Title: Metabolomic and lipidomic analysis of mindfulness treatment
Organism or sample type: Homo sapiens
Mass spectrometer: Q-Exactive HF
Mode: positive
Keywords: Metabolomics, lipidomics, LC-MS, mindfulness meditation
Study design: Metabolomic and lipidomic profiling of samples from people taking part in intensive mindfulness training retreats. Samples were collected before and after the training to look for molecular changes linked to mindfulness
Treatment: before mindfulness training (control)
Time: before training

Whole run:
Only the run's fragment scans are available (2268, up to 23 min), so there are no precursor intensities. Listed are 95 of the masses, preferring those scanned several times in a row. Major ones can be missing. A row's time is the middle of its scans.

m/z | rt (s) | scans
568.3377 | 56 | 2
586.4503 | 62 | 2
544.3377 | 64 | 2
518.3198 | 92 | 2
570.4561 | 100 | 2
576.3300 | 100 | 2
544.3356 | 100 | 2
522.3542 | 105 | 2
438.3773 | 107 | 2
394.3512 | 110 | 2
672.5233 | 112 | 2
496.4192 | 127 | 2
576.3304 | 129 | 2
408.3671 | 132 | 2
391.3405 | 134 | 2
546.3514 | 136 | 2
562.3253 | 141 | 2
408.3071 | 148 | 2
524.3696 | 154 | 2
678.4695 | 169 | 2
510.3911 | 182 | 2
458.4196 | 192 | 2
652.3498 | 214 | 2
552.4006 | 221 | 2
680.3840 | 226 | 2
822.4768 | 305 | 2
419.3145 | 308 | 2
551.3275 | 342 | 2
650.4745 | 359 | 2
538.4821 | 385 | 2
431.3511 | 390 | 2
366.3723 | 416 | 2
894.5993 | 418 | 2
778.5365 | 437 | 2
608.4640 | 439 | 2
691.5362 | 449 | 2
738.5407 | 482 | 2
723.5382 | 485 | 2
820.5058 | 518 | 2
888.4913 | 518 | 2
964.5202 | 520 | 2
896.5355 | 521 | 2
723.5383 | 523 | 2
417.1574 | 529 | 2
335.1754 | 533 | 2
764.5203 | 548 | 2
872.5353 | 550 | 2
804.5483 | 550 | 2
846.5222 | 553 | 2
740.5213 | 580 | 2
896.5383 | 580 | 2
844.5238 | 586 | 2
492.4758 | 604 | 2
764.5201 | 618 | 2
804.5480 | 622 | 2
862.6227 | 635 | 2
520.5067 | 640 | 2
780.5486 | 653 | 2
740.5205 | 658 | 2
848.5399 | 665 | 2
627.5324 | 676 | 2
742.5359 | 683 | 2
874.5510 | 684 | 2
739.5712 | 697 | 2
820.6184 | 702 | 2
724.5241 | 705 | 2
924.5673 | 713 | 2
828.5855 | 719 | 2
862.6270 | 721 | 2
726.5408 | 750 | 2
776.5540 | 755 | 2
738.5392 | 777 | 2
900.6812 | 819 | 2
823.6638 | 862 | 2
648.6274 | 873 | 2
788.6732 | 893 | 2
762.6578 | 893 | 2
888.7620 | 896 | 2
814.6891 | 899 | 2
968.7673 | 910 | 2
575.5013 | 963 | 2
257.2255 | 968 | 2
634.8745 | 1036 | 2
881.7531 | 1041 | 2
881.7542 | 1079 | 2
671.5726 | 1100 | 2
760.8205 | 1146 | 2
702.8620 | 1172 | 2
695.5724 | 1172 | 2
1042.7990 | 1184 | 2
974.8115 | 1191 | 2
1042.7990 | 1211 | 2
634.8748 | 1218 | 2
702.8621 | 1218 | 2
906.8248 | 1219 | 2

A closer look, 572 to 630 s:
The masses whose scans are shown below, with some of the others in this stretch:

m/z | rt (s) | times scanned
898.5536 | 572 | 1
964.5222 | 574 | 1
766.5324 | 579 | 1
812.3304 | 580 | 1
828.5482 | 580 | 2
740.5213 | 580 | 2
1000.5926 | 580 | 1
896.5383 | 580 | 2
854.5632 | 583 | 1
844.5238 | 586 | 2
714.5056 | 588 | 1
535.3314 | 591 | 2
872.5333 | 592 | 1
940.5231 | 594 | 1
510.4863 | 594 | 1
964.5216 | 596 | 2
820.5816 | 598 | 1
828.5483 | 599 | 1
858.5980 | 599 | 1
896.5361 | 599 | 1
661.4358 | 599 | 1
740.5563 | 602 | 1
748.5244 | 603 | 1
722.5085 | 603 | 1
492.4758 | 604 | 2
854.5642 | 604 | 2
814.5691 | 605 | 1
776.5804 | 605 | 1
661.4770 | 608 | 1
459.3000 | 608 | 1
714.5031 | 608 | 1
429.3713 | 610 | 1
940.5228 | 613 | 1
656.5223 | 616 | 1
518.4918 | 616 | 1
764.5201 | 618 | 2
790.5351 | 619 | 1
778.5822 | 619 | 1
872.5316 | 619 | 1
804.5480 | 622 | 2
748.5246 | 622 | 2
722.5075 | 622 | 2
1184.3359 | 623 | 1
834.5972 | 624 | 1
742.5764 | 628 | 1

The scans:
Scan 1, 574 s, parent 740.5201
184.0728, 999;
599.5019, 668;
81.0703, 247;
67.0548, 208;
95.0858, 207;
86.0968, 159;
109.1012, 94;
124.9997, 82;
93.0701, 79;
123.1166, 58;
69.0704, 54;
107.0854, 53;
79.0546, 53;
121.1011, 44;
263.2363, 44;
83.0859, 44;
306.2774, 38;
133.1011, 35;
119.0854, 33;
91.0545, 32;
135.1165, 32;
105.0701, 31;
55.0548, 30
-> Ion formula C41H75NO8P+; adduct and structure open. Class: Glycerophospholipids.

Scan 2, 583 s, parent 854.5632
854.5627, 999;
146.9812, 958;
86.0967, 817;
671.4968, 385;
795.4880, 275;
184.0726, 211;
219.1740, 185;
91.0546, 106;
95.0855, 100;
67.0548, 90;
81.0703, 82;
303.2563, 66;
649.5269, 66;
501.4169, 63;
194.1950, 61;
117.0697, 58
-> Low-mass fragments fit 95.0855 C7H11+, 91.0546 C7H7+, 86.0967 C5H12N+, 81.0703 C6H9+, 67.0548 C5H7+.

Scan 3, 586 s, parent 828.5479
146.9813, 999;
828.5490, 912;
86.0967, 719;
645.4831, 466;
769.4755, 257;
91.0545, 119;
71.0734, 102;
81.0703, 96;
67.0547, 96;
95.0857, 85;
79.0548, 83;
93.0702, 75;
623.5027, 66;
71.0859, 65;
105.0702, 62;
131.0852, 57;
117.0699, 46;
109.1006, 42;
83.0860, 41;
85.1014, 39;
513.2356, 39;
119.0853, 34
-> Precursor loses C3H9N to 769.4755. Likely formula C46H80NO8P ([M+Na]+, ion C46H80NNaO8P+).

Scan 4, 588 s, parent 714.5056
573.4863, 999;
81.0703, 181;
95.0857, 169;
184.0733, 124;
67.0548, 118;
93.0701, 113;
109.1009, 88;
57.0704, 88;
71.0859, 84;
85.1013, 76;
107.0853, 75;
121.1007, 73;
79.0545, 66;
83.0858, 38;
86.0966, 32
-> Ion formula C39H73NO8P+; adduct and structure open. Class: Glycerophospholipids.

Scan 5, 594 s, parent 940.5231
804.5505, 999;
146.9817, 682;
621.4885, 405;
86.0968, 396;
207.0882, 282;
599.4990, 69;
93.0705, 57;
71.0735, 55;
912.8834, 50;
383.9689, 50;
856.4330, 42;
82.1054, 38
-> Low-mass fragments fit 93.0705 C7H9+, 86.0968 C5H12N+.

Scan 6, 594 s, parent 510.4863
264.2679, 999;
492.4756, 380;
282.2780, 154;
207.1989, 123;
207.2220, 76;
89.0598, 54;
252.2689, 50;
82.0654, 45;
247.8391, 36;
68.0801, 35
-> Level 3: Cer 18:1;O2/14:0 | C32H63NO3 | [M+H]+.

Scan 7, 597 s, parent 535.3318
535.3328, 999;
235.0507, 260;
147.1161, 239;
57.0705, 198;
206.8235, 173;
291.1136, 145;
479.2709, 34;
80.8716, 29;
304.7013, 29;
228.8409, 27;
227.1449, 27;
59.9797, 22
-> Precursor loses C4H8 to 479.2709. Low-mass fragments fit 57.0705 C4H9+.

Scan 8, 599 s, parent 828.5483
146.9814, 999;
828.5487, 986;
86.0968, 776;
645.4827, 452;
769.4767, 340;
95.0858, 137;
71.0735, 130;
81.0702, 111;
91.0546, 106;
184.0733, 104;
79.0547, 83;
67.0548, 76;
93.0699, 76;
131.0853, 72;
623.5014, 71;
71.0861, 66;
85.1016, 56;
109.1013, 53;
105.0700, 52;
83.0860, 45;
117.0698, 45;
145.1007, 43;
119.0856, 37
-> Precursor loses C3H9N to 769.4767. Likely formula C46H80NO8P ([M+Na]+, ion C46H80NNaO8P+).

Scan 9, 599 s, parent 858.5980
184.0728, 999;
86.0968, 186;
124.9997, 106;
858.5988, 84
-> Level 3: PC 42:8 | C50H84NO8P | [M+H]+.

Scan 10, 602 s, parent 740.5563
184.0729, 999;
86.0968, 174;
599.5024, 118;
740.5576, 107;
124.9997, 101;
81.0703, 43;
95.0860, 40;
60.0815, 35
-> ether phosphatidylcholine; PC O-34:4; C42H78NO7P; [M+H]+.

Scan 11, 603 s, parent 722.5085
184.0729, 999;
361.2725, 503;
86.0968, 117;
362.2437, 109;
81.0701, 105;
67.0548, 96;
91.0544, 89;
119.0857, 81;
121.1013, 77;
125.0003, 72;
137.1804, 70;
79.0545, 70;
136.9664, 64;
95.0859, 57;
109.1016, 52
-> Tentative composition C41H73NO7P+.

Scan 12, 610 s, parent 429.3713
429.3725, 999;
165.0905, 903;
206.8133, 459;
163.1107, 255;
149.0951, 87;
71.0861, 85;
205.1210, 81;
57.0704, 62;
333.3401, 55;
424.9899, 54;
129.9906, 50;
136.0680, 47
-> Tentative composition C29H49O2+.

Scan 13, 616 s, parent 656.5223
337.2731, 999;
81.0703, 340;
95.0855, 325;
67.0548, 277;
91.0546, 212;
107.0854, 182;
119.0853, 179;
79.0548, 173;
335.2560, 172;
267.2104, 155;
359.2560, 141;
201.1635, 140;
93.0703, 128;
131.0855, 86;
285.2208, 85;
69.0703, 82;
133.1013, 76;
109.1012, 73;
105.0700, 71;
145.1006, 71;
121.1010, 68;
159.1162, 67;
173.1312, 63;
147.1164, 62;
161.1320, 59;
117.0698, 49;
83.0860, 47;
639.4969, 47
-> [M+NH4]+ of DG 18:2_20:5, C41H66O5 (rule-based lipid annotation).

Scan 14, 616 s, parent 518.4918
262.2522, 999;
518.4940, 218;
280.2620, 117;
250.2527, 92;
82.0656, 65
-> Ion formula C34H64NO2+; adduct and structure open.

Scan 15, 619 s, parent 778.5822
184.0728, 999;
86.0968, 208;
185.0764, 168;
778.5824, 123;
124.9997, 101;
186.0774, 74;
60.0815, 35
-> Tentatively the lipid PC 34:1;O (C42H82NO9P, [M+H]+). What was isolated is the M+2 isotope of that ion.

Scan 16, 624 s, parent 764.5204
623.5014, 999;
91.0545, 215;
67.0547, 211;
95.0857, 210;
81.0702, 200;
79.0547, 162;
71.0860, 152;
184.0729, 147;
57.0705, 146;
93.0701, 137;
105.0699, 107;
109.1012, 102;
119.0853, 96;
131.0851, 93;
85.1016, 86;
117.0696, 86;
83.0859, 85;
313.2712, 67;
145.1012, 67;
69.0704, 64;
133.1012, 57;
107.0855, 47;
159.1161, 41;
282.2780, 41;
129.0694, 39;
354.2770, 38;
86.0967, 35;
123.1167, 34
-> Ion formula C43H75NO8P+; adduct and structure open.

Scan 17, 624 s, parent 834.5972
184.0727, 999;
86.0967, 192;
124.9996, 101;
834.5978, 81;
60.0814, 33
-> Level 3: PC 40:6 | C48H84NO8P | [M+H]+. Only the total of carbons and double bonds is known.

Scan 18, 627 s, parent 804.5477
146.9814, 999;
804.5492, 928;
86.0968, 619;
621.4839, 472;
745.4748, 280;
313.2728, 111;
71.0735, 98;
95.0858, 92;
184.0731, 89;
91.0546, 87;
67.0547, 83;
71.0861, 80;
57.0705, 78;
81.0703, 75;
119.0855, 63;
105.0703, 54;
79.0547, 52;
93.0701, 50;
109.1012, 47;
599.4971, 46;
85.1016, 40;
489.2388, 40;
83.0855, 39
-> Likely formula C44H80NO8P ([M+Na]+, ion C44H80NNaO8P+). Class: Glycerophospholipids.

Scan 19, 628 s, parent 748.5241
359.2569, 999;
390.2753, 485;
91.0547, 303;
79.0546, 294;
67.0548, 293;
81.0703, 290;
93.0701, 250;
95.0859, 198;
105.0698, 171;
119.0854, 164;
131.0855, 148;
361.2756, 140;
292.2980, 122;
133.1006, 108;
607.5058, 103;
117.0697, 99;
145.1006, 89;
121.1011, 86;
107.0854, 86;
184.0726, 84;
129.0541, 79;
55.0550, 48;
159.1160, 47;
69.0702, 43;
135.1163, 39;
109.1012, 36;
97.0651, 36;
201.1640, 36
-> Precursor loses C2H8NO4P to 607.5058. Ion formula C43H75NO7P+; adduct and structure open.

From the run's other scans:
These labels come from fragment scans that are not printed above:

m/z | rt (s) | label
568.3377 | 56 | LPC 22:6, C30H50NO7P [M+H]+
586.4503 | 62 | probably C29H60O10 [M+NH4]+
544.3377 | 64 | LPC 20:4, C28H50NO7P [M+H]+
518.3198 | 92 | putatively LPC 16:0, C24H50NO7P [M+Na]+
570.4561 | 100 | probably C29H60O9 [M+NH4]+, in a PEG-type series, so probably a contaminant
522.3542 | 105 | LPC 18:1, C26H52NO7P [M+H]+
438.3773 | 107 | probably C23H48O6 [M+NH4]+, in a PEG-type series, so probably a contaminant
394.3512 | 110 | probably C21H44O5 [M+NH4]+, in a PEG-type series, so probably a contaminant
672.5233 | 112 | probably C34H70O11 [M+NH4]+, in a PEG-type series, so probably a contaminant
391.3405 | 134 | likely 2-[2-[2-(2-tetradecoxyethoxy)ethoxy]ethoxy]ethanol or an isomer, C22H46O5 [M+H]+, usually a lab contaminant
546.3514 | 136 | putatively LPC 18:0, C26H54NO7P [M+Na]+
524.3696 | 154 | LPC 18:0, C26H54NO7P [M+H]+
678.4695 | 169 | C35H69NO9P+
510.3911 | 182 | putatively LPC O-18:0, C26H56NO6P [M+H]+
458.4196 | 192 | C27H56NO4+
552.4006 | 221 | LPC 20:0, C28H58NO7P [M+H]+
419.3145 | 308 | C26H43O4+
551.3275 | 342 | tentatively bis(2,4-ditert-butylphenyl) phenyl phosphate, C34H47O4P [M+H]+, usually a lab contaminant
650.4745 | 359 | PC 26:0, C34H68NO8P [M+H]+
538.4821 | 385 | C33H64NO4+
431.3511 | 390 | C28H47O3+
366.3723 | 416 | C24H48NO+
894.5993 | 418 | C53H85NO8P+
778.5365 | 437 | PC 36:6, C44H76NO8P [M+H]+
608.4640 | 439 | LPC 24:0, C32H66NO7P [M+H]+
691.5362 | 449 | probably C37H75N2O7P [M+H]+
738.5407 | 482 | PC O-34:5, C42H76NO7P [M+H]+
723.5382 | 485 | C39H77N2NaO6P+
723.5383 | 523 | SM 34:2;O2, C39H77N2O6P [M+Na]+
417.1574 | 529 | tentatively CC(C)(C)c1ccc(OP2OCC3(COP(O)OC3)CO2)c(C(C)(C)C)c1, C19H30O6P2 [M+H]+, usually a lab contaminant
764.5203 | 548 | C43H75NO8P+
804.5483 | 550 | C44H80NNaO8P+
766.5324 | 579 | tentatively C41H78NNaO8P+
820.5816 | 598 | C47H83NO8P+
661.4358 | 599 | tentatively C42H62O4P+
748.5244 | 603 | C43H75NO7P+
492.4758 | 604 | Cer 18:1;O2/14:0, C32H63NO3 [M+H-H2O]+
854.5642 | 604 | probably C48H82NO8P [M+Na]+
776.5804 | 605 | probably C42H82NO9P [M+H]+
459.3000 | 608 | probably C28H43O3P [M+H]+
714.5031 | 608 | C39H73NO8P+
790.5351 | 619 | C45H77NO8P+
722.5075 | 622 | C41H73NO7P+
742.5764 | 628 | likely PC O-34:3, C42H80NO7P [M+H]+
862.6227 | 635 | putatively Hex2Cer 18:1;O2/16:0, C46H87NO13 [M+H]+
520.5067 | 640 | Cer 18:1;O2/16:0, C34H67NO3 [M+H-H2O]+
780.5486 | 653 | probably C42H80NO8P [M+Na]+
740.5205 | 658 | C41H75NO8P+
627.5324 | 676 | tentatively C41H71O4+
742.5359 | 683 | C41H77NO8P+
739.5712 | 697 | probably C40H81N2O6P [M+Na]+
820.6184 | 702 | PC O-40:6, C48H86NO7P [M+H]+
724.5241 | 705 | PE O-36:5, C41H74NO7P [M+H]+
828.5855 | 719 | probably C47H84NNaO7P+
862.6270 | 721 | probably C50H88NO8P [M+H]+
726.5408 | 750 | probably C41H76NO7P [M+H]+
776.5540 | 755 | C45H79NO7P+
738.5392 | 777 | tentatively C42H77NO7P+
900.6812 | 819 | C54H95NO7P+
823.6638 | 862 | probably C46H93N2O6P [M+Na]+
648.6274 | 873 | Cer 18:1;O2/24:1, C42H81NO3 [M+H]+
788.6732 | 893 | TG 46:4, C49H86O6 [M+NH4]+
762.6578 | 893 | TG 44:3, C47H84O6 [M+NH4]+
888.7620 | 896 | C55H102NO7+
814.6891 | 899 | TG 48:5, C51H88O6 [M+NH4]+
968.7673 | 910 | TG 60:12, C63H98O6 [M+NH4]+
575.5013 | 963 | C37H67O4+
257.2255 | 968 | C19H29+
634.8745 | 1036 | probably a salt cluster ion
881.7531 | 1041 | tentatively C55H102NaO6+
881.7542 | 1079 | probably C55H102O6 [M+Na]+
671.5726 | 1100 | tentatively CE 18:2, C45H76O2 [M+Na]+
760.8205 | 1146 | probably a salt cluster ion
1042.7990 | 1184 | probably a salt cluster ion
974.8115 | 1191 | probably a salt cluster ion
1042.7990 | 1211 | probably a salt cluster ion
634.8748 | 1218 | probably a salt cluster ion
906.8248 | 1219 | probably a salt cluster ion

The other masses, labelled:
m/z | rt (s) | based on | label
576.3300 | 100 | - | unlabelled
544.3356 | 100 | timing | probably [M+Na]+ of the molecule that gives 522.3542 (LPC 18:1)
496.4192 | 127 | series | likely an ethoxylated polymer, one of a series with steps of C2H4O
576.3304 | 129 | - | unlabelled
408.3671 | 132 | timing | probably [M+NH4]+ of the molecule that gives 391.3405 (C22H46O5), usually a lab contaminant
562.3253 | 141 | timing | probably [M+K]+ of the molecule that gives 546.3514 (putatively LPC 18:0)
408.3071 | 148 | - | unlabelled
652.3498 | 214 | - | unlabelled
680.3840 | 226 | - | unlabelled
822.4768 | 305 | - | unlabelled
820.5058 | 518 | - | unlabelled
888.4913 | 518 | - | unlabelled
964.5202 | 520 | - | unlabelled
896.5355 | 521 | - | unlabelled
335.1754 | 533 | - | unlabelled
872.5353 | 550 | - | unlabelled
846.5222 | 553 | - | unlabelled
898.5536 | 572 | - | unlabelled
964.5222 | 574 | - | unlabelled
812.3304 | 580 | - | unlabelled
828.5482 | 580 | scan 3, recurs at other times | probably C46H80NO8P [M+Na]+ (perhaps background, or a peak's tail)
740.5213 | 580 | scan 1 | C41H75NO8P+
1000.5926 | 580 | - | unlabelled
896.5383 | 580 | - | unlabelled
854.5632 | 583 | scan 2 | unlabelled
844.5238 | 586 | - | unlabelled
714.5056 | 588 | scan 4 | C39H73NO8P+
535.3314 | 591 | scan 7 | unlabelled
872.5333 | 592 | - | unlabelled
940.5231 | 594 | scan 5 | unlabelled
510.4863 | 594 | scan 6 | Cer 18:1;O2/14:0, C32H63NO3 [M+H]+
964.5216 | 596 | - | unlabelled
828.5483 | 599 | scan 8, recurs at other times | probably C46H80NO8P [M+Na]+ (perhaps background, or a peak's tail)
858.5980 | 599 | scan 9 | PC 42:8, C50H84NO8P [M+H]+
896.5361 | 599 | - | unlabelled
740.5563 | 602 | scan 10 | PC O-34:4, C42H78NO7P [M+H]+
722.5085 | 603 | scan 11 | tentatively C41H73NO7P+
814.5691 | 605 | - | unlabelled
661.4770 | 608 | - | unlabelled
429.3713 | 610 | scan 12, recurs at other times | tentatively C29H49O2+ (perhaps background, or a peak's tail)
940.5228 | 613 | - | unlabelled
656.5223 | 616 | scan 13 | DG 18:2_20:5, C41H66O5 [M+NH4]+
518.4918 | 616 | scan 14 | C34H64NO2+
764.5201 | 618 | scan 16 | C43H75NO8P+
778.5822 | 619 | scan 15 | perhaps an isotope peak of C42H83NO9P+
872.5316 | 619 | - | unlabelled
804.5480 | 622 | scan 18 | probably C44H80NO8P [M+Na]+
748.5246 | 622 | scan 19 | C43H75NO7P+
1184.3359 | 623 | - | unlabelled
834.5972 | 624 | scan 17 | PC 40:6, C48H84NO8P [M+H]+
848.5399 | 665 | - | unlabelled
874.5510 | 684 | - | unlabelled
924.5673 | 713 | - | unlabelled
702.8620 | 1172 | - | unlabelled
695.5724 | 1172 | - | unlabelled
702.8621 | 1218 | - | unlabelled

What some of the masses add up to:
- At 105 s, 2 masses probably come from one molecule, LPC 18:1 (C26H52NO7P): 522.3542 [M+H]+ and 544.3356 [M+Na]+.
- At 134 s, 2 masses probably come from one molecule, likely 2-[2-[2-(2-tetradecoxyethoxy)ethoxy]ethoxy]ethanol or an isomer (C22H46O5), usually a lab contaminant: 391.3405 [M+H]+ and 408.3671 [M+NH4]+.
- At 136 s, 2 masses probably come from one molecule, putatively LPC 18:0 (C26H54NO7P): 546.3514 [M+Na]+ and 562.3253 [M+K]+.